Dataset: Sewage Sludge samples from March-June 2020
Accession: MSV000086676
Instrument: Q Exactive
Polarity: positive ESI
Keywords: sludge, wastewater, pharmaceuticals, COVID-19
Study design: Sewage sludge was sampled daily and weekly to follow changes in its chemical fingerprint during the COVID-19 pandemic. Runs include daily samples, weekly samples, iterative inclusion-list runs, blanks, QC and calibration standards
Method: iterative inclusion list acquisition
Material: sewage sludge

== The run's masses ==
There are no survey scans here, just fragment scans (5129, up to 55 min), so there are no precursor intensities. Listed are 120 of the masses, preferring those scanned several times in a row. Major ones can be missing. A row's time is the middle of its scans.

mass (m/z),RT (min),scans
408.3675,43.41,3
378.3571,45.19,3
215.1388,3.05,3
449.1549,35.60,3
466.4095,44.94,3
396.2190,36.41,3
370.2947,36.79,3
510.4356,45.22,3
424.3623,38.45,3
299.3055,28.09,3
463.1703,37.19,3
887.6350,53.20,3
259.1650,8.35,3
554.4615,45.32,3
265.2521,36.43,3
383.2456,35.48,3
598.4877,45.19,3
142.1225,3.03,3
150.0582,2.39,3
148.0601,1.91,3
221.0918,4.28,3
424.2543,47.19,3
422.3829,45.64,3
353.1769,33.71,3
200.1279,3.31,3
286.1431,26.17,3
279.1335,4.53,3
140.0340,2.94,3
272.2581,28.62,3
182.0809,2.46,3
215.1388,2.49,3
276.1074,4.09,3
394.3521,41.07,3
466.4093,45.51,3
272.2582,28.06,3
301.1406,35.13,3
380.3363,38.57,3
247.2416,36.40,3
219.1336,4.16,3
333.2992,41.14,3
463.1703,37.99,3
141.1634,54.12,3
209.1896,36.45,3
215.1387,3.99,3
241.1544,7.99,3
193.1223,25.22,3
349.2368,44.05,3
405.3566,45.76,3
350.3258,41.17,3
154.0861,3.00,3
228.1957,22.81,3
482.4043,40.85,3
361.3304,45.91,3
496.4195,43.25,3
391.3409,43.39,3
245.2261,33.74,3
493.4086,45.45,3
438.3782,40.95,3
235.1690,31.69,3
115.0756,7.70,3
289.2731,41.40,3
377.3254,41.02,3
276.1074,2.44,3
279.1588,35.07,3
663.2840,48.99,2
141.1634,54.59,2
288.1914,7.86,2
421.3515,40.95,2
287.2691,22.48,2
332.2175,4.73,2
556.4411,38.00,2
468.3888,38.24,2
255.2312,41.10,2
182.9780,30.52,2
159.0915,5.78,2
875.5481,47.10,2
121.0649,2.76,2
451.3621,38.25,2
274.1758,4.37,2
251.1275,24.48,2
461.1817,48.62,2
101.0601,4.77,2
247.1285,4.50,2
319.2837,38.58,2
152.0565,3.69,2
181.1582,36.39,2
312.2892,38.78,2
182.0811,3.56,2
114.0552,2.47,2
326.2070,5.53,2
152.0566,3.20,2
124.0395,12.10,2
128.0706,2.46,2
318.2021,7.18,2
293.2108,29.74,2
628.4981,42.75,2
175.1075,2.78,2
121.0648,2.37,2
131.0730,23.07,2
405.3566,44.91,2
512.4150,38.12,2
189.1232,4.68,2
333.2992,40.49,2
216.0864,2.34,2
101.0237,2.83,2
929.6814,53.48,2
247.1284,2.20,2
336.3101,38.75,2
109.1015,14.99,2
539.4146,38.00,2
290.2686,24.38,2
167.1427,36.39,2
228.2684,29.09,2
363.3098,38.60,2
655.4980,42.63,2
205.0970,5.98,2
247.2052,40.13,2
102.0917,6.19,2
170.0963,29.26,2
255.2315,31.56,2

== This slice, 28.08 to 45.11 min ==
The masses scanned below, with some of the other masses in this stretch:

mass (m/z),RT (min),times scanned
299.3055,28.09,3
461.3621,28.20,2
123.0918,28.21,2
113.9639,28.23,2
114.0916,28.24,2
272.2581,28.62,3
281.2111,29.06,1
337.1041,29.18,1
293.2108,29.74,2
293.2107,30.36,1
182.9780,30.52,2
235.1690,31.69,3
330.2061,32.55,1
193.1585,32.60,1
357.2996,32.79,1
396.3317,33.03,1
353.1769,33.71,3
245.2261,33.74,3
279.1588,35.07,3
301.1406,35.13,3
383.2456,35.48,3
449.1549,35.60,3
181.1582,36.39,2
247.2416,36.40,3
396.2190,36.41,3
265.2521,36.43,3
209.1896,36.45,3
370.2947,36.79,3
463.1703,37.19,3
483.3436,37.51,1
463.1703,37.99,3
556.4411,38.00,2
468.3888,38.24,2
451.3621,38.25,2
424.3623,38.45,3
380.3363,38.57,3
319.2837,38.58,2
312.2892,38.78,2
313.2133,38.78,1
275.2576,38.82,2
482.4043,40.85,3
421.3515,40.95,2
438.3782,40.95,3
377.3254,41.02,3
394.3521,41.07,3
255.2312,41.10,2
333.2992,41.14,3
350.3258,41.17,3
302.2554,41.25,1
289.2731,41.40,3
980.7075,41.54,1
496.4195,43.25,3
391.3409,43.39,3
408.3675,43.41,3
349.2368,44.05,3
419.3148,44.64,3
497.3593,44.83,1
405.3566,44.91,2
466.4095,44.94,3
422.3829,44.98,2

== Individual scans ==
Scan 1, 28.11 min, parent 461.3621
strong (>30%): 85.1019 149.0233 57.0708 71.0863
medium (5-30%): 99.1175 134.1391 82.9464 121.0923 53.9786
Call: Tentatively CC(C)CCCCCCCCOC(=O)c1ccccc1C(=O)OCCCCCCCC(C)C or a related isomer (C29H48O4, [M+H]+). Confidence 0.51. Class: Benzene and substituted derivatives.
Structure candidates for C29H48O4 [M+H]+, most likely first: 0.16 CC(C)CCCCCCCCOC(=O)c1ccccc1C(=O)OCCCCCCCC(C)C; 0.08 1-O-decyl 2-O-undecyl benzene-1,2-dicarboxylate, CCCCCCCCCCCOC(=O)c1ccccc1C(=O)OCCCCCCCCCC; 0.05 CC(C)CCCCCCCCCCOC(=O)c1ccccc1C(=O)OCCCCCC(C)C; 0.04 1-O-decyl 2-O-(9-methyldecyl) benzene-1,2-dicarboxylate, CCCCCCCCCCOC(=O)c1ccccc1C(=O)OCCCCCCCCC(C)C; 0.03 2-O-(8-methylnonyl) 1-O-undecyl benzene-1,2-dicarboxylate, CCCCCCCCCCCOC(=O)c1ccccc1C(=O)OCCCCCCCC(C)C; 0.64 none of these
Annotated peaks: m/z 57.0708 C4H9+; m/z 71.0863 C5H11+; m/z 85.1019 C6H13+; m/z 99.1175 C7H15+; m/z 149.0233 C8H5O3+

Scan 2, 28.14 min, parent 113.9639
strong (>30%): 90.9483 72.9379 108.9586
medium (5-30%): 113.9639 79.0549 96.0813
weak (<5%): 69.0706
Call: Likely iron adduct ion: FeC2H4NO+. Confidence 0.97.

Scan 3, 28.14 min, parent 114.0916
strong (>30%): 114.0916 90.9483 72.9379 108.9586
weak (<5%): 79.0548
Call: Best ion formula, uncertain: C6H12NO+. Some main peaks are unassigned, so the spectrum may be mixed.

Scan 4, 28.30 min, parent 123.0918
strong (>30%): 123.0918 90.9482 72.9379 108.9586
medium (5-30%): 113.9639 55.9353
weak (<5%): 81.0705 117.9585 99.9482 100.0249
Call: Best ion formula, uncertain: C7H11N2+. The call may need more than this one scan. Some main peaks are unassigned, so the spectrum may be mixed.

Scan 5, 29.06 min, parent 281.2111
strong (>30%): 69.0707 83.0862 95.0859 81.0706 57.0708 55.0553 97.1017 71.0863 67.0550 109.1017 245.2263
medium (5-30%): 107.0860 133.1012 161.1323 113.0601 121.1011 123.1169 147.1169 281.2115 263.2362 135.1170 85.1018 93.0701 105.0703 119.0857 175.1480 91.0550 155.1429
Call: By mass alone: 147.1169 C11H15+, 135.1170 C10H15+, 133.1012 C10H13+, 123.1169 C9H15+, 121.1011 C9H13+, 119.0857 C9H11+, 113.0601 C6H9O2+, 109.1017 C8H13+, 107.0860 C8H11+, 105.0703 C8H9+, 97.1017 C7H13+, 95.0859 C7H11+, 93.0701 C7H9+, 91.0550 C7H7+, 85.1018 C6H13+, 83.0862 C6H11+, 81.0706 C6H9+, 71.0863 C5H11+. No formula scored well. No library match.

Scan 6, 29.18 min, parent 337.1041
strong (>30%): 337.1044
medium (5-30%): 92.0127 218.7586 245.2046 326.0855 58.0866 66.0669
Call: Composition C18H18NaO5+; not identified further. This ion alone may not settle the call.

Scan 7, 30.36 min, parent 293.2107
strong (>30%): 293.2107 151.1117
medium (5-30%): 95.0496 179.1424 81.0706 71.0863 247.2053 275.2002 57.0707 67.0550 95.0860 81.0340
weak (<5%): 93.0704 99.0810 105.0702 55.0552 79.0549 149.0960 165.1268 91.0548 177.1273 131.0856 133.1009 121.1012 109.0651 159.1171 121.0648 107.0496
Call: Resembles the [M+H]+ spectrum of FA 18:3;O (m/z 295.2268); the precursor differs by -H2. Likely C18H28O3, observed as [M+H]+. The formula is firmer than the structure.
Annotated peaks: m/z 55.0552 C4H7+; m/z 57.0707 C4H9+; m/z 67.0550 C5H7+; m/z 71.0863 C5H11+; m/z 79.0549 C6H7+; m/z 81.0340 C5H5O+; m/z 81.0706 C6H9+; m/z 91.0548 C7H7+; m/z 93.0704 C7H9+; m/z 95.0496 C6H7O+; m/z 95.0860 C7H11+; m/z 99.0810 C6H11O+; m/z 105.0702 C8H9+; m/z 107.0496 C7H7O+; m/z 109.0651 C7H9O+; m/z 121.0648 C8H9O+; m/z 121.1012 C9H13+; m/z 131.0856 C10H11+; m/z 133.1009 C10H13+; m/z 149.0960 C10H13O+; m/z 151.1117 C10H15O+; m/z 159.1171 C12H15+; m/z 177.1273 C12H17O+; m/z 293.2107 precursor

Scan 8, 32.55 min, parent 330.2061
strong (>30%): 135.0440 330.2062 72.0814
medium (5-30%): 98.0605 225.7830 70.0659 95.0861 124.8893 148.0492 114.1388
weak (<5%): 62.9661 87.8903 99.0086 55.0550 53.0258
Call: Likely formula C20H27NO3 ([M+H]+, ion C20H28NO3+). Confidence 0.94. Class: Benzodioxoles.
Annotated peaks: m/z 55.0550 C4H7+; m/z 70.0659 C4H8N+; m/z 72.0814 C4H10N+; m/z 95.0861 C7H11+; m/z 98.0605 C5H8NO+; m/z 99.0086 C4H3O3+; m/z 135.0440 C8H7O2+; m/z 330.2062 precursor

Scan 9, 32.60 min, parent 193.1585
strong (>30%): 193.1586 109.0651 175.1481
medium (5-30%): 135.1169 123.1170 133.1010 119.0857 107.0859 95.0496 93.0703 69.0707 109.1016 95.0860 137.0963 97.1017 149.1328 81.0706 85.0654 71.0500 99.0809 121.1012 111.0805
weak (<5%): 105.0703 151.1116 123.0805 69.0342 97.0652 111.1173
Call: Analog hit: 12-Hydroxy lauric acid | O=C(O)CCCCCCCCCCCO | [M+H-2H2O]+ | delta +12.0000 | +C. Ion formula C13H21O+. Treat the relationship as a lead only.
Annotated peaks: m/z 69.0342 C4H5O+; m/z 69.0707 C5H9+; m/z 71.0500 C4H7O+; m/z 81.0706 C6H9+; m/z 85.0654 C5H9O+; m/z 93.0703 C7H9+; m/z 95.0496 C6H7O+ (loss of C7H14); m/z 95.0860 C7H11+ (loss of C6H10O); m/z 97.0652 C6H9O+ (loss of C7H12); m/z 97.1017 C7H13+ (loss of C6H8O); m/z 99.0809 C6H11O+ (loss of C7H10); m/z 105.0703 C8H9+ (loss of C5H12O); m/z 107.0859 C8H11+ (loss of C5H10O); m/z 109.0651 C7H9O+ (loss of C6H12); m/z 109.1016 C8H13+ (loss of C5H8O); m/z 111.0805 C7H11O+ (loss of C6H10); m/z 111.1173 C8H15+ (loss of C5H6O); m/z 119.0857 C9H11+ (loss of C4H10O); m/z 121.1012 C9H13+ (loss of C4H8O); m/z 123.0805 C8H11O+ (loss of C5H10); m/z 123.1170 C9H15+ (loss of C4H6O); m/z 133.1010 C10H13+ (loss of C3H8O); m/z 135.1169 C10H15+ (loss of C3H6O); m/z 137.0963 C9H13O+ (loss of C4H8); m/z 149.1328 C11H17+ (loss of C2H4O); m/z 151.1116 C10H15O+ (loss of C3H6); m/z 175.1481 C13H19+ (loss of H2O); m/z 193.1586 precursor

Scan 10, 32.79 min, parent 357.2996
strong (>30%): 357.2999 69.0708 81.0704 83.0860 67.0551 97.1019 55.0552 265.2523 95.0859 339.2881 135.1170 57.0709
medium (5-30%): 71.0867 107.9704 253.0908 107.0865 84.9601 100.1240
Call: Composition C21H41O4+; not identified further. Confidence 1.00.
Annotated peaks: m/z 55.0552 C4H7+; m/z 57.0709 C4H9+; m/z 67.0551 C5H7+; m/z 69.0708 C5H9+; m/z 71.0867 C5H11+; m/z 81.0704 C6H9+; m/z 83.0860 C6H11+; m/z 95.0859 C7H11+; m/z 97.1019 C7H13+; m/z 107.0865 C8H11+; m/z 135.1170 C10H15+; m/z 357.2999 precursor

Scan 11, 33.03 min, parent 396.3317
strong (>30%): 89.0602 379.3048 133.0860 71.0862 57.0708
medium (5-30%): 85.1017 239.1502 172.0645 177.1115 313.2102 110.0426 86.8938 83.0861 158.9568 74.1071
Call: Likely formula C20H42O6 ([M+NH4]+, ion C20H46NO6+). Confidence 0.96. Class: Organooxygen compounds.
Structure candidates for C20H42O6 [M+NH4]+, most likely first: 0.52 2-[2-[2-[2-(2-decoxyethoxy)ethoxy]ethoxy]ethoxy]ethanol, CCCCCCCCCCOCCOCCOCCOCCOCCO; 0.06 CCCCC(C)CCCCOCCOCCOCCOCCOCCO; 0.05 CCCCCCC(C)CCOCCOCCOCCOCCOCCO; 0.04 CC(C)CCCCCCCOCCOCCOCCOCCOCCO; 0.04 CCCCCC(C)CCCOCCOCCOCCOCCOCCO; 0.29 none of these
Annotated peaks: m/z 57.0708 C4H9+; m/z 71.0862 C5H11+; m/z 83.0861 C6H11+; m/z 85.1017 C6H13+; m/z 89.0602 C4H9O2+; m/z 133.0860 C6H13O3+; m/z 239.1502 C10H23O6+

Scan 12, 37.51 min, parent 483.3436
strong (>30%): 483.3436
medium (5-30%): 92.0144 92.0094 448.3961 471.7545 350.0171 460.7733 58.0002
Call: Composition C29H48NaO4+; not identified further. This ion alone may not settle the call.

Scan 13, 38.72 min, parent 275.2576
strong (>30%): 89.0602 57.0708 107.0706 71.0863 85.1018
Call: Likely 2-(2-dodecoxyethoxy)ethanol, CCCCCCCCCCCCOCCOCCO or a close isomer (C16H34O3, [M+H]+). Confidence 0.77. Class: Organooxygen compounds.
Annotated peaks: m/z 57.0708 C4H9+; m/z 71.0863 C5H11+; m/z 85.1018 C6H13+; m/z 107.0706 C4H11O3+

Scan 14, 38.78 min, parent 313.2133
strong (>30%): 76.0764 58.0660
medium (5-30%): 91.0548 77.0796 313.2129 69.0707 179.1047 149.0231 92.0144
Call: Comes out with scan 13, and together they fit one molecule, C16H34O3, as [M+H]+ there and [M+K]+ here. So this ion is probably C16H34KO3+.

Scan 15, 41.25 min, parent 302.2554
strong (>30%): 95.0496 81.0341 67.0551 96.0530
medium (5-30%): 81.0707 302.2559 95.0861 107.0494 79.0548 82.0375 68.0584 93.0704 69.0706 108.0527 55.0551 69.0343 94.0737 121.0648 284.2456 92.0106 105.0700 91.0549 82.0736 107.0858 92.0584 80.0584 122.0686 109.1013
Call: Best ion formula, uncertain: C21H33O+. What was isolated is the M+1 isotope of that ion. Confidence 0.81.

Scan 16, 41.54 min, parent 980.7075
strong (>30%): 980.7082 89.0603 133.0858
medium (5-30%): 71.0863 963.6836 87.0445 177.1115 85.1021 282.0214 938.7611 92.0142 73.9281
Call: Best ion formula, uncertain: C48H102NO18+. The call may need more than this one scan. Confidence 0.51.
Annotated peaks: m/z 71.0863 C5H11+; m/z 85.1021 C6H13+; m/z 87.0445 C4H7O2+; m/z 89.0603 C4H9O2+; m/z 133.0858 C6H13O3+; m/z 963.6836 C48H99O18+ (loss of NH3); m/z 980.7082 precursor

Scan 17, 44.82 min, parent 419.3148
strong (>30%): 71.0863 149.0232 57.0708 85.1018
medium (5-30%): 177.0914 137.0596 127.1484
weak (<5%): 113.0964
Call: By mass alone: 127.1484 C9H19+, 85.1018 C6H13+. No formula scored well. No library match.

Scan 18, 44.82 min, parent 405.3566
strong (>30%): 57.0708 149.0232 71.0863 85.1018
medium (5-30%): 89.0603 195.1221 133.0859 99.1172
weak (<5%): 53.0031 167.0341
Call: Tentatively 2-[2-[2-(2-pentadecoxyethoxy)ethoxy]ethoxy]ethanol, CCCCCCCCCCCCCCCOCCOCCOCCOCCO or a related isomer (C23H48O5, [M+H]+). Confidence 0.62. Class: Organooxygen compounds.
Annotated peaks: m/z 53.0031 C3HO+; m/z 57.0708 C4H9+; m/z 71.0863 C5H11+; m/z 85.1018 C6H13+; m/z 99.1172 C7H15+

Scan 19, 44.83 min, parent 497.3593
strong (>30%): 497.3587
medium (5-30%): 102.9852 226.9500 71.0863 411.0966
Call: Composition C30H50NaO4+; not identified further. This ion alone may not settle the call.

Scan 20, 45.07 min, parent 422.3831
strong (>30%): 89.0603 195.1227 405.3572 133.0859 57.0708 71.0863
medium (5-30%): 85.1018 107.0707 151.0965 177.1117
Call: This mass peaks at the same time as that of scan 18, and the two masses fit one molecule, C23H48O5, as [M+H]+ there and [M+NH4]+ here. Likely 2-[2-[2-(2-pentadecoxyethoxy)ethoxy]ethoxy]ethanol, CCCCCCCCCCCCCCCOCCOCCOCCOCCO or a close isomer (C23H48O5, [M+NH4]+). Confidence 0.71. Class: Organooxygen compounds.
Annotated peaks: m/z 57.0708 C4H9+; m/z 71.0863 C5H11+; m/z 85.1018 C6H13+; m/z 107.0707 C4H11O3+; m/z 151.0965 C6H15O4+; m/z 195.1227 C8H19O5+

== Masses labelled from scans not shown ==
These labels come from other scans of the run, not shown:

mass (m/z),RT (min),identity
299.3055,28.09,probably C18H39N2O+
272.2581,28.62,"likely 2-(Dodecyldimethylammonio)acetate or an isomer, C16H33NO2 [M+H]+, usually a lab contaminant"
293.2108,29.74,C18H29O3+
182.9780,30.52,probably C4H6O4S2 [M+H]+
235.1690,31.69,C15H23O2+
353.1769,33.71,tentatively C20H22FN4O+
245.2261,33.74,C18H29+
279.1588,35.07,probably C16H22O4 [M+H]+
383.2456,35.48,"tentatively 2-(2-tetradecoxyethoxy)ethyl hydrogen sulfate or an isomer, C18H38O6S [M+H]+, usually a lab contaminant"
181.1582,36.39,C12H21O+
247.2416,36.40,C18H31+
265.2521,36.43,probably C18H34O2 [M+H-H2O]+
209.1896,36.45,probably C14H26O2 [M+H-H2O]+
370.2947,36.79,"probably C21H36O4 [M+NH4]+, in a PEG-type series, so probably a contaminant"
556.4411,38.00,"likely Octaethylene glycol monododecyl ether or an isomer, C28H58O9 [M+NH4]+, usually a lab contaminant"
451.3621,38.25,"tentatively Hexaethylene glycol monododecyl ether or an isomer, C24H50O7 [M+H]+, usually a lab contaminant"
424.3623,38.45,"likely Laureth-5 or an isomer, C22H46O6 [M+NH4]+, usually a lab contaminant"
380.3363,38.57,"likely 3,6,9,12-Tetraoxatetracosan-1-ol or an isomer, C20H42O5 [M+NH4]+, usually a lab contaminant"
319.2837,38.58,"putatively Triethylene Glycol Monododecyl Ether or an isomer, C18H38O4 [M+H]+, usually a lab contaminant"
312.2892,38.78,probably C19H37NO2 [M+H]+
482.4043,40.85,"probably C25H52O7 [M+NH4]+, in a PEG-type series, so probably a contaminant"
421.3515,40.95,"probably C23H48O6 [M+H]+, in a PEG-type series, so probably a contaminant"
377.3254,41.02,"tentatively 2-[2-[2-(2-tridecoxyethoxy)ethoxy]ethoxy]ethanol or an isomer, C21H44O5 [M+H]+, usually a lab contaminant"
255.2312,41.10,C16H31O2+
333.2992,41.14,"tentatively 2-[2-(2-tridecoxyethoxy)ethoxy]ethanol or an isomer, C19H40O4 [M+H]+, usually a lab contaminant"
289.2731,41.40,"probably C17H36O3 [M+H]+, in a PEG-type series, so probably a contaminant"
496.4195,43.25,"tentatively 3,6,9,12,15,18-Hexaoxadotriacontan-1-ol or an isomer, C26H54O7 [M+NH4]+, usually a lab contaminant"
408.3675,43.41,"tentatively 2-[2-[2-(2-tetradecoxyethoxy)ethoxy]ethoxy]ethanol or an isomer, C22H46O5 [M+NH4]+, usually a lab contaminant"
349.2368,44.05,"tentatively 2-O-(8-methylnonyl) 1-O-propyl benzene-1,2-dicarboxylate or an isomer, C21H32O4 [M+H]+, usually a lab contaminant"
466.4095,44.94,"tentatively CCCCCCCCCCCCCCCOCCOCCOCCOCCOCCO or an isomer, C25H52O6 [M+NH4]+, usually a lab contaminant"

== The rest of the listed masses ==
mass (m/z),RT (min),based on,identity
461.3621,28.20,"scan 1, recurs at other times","tentatively CC(C)CCCCCCCCOC(=O)c1ccccc1C(=O)OCCCCCCCC(C)C or an isomer, C29H48O4 [M+H]+, usually a lab contaminant (perhaps background, or a peak's tail)"
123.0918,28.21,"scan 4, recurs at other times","tentatively C7H11N2+ (the spectrum may be mixed) (perhaps background, or a peak's tail)"
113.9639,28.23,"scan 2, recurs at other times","probably an iron adduct ion (perhaps background, or a peak's tail)"
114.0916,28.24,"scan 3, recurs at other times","tentatively C6H12NO+ (the spectrum may be mixed) (perhaps background, or a peak's tail)"
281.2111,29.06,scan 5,not assigned
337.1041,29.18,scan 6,probably C18H18NaO5+
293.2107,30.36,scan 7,probably C18H28O3 [M+H]+
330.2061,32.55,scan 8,probably C20H27NO3 [M+H]+
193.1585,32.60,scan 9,C13H21O+
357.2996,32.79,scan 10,C21H41O4+
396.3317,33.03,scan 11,probably C20H42O6 [M+NH4]+
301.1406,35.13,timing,probably [M+Na]+ of the molecule that gives 279.1588 (C16H22O4)
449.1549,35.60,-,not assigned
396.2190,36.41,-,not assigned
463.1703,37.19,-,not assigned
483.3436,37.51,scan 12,probably C29H48NaO4+
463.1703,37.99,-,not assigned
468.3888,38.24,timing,"probably [M+NH4]+ of the molecule that gives 451.3621 (tentatively Hexaethylene glycol monododecyl ether or an isomer), usually a lab contaminant"
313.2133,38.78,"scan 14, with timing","probably [M+K]+ of the molecule that gives 275.2576 (likely 2-(2-dodecoxyethoxy)ethanol or an isomer), usually a lab contaminant"
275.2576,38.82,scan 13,"likely 2-(2-dodecoxyethoxy)ethanol or an isomer, C16H34O3 [M+H]+, usually a lab contaminant"
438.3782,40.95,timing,"probably [M+NH4]+ of the molecule that gives 421.3515 (C23H48O6), in a PEG-type series, so probably a contaminant"
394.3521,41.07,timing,"probably [M+NH4]+ of the molecule that gives 377.3254 (C21H44O5), usually a lab contaminant"
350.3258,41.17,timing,"probably [M+NH4]+ of the molecule that gives 333.2992 (tentatively 2-[2-(2-tridecoxyethoxy)ethoxy]ethanol or an isomer), usually a lab contaminant"
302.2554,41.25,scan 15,perhaps an isotope peak of C21H33O+
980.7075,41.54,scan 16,tentatively C48H102NO18+
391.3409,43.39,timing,"probably [M+H]+ of the molecule that gives 408.3675 (C22H46O5), usually a lab contaminant"
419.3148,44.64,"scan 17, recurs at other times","not assigned (perhaps background, or a peak's tail)"
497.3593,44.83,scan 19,probably C30H50NaO4+
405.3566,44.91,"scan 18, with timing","probably [M+H]+ of the molecule that gives 422.3829 (C23H48O5), usually a lab contaminant"
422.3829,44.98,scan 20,"likely 2-[2-[2-(2-pentadecoxyethoxy)ethoxy]ethoxy]ethanol or an isomer, C23H48O5 [M+NH4]+, usually a lab contaminant"

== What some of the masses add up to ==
- At 35.07 min, 2 masses probably come from one molecule, C16H22O4: 279.1588 [M+H]+ and 301.1406 [M+Na]+.
- At 38.25 min, 2 masses probably come from one molecule, tentatively Hexaethylene glycol monododecyl ether or an isomer (C24H50O7), usually a lab contaminant: 451.3621 [M+H]+ and 468.3888 [M+NH4]+.
- At 38.82 min, 2 masses probably come from one molecule, likely 2-(2-dodecoxyethoxy)ethanol or an isomer (C16H34O3), usually a lab contaminant: 275.2576 [M+H]+ and 313.2133 [M+K]+.
- At 40.95 min, 2 masses probably come from one molecule, C23H48O6, in a PEG-type series, so probably a contaminant: 421.3515 [M+H]+ and 438.3782 [M+NH4]+.
- At 41.02 min, 2 masses probably come from one molecule, tentatively 2-[2-[2-(2-tridecoxyethoxy)ethoxy]ethoxy]ethanol or an isomer (C21H44O5), usually a lab contaminant: 377.3254 [M+H]+ and 394.3521 [M+NH4]+.
- At 41.14 min, 2 masses probably come from one molecule, tentatively 2-[2-(2-tridecoxyethoxy)ethoxy]ethanol or an isomer (C19H40O4), usually a lab contaminant: 333.2992 [M+H]+ and 350.3258 [M+NH4]+.
- At 43.41 min, 2 masses probably come from one molecule, tentatively 2-[2-[2-(2-tetradecoxyethoxy)ethoxy]ethoxy]ethanol or an isomer (C22H46O5), usually a lab contaminant: 408.3675 [M+NH4]+ and 391.3409 [M+H]+.
- At 44.98 min, 2 masses probably come from one molecule, likely 2-[2-[2-(2-pentadecoxyethoxy)ethoxy]ethoxy]ethanol or an isomer (C23H48O5), usually a lab contaminant: 422.3829 [M+NH4]+ and 405.3566 [M+H]+.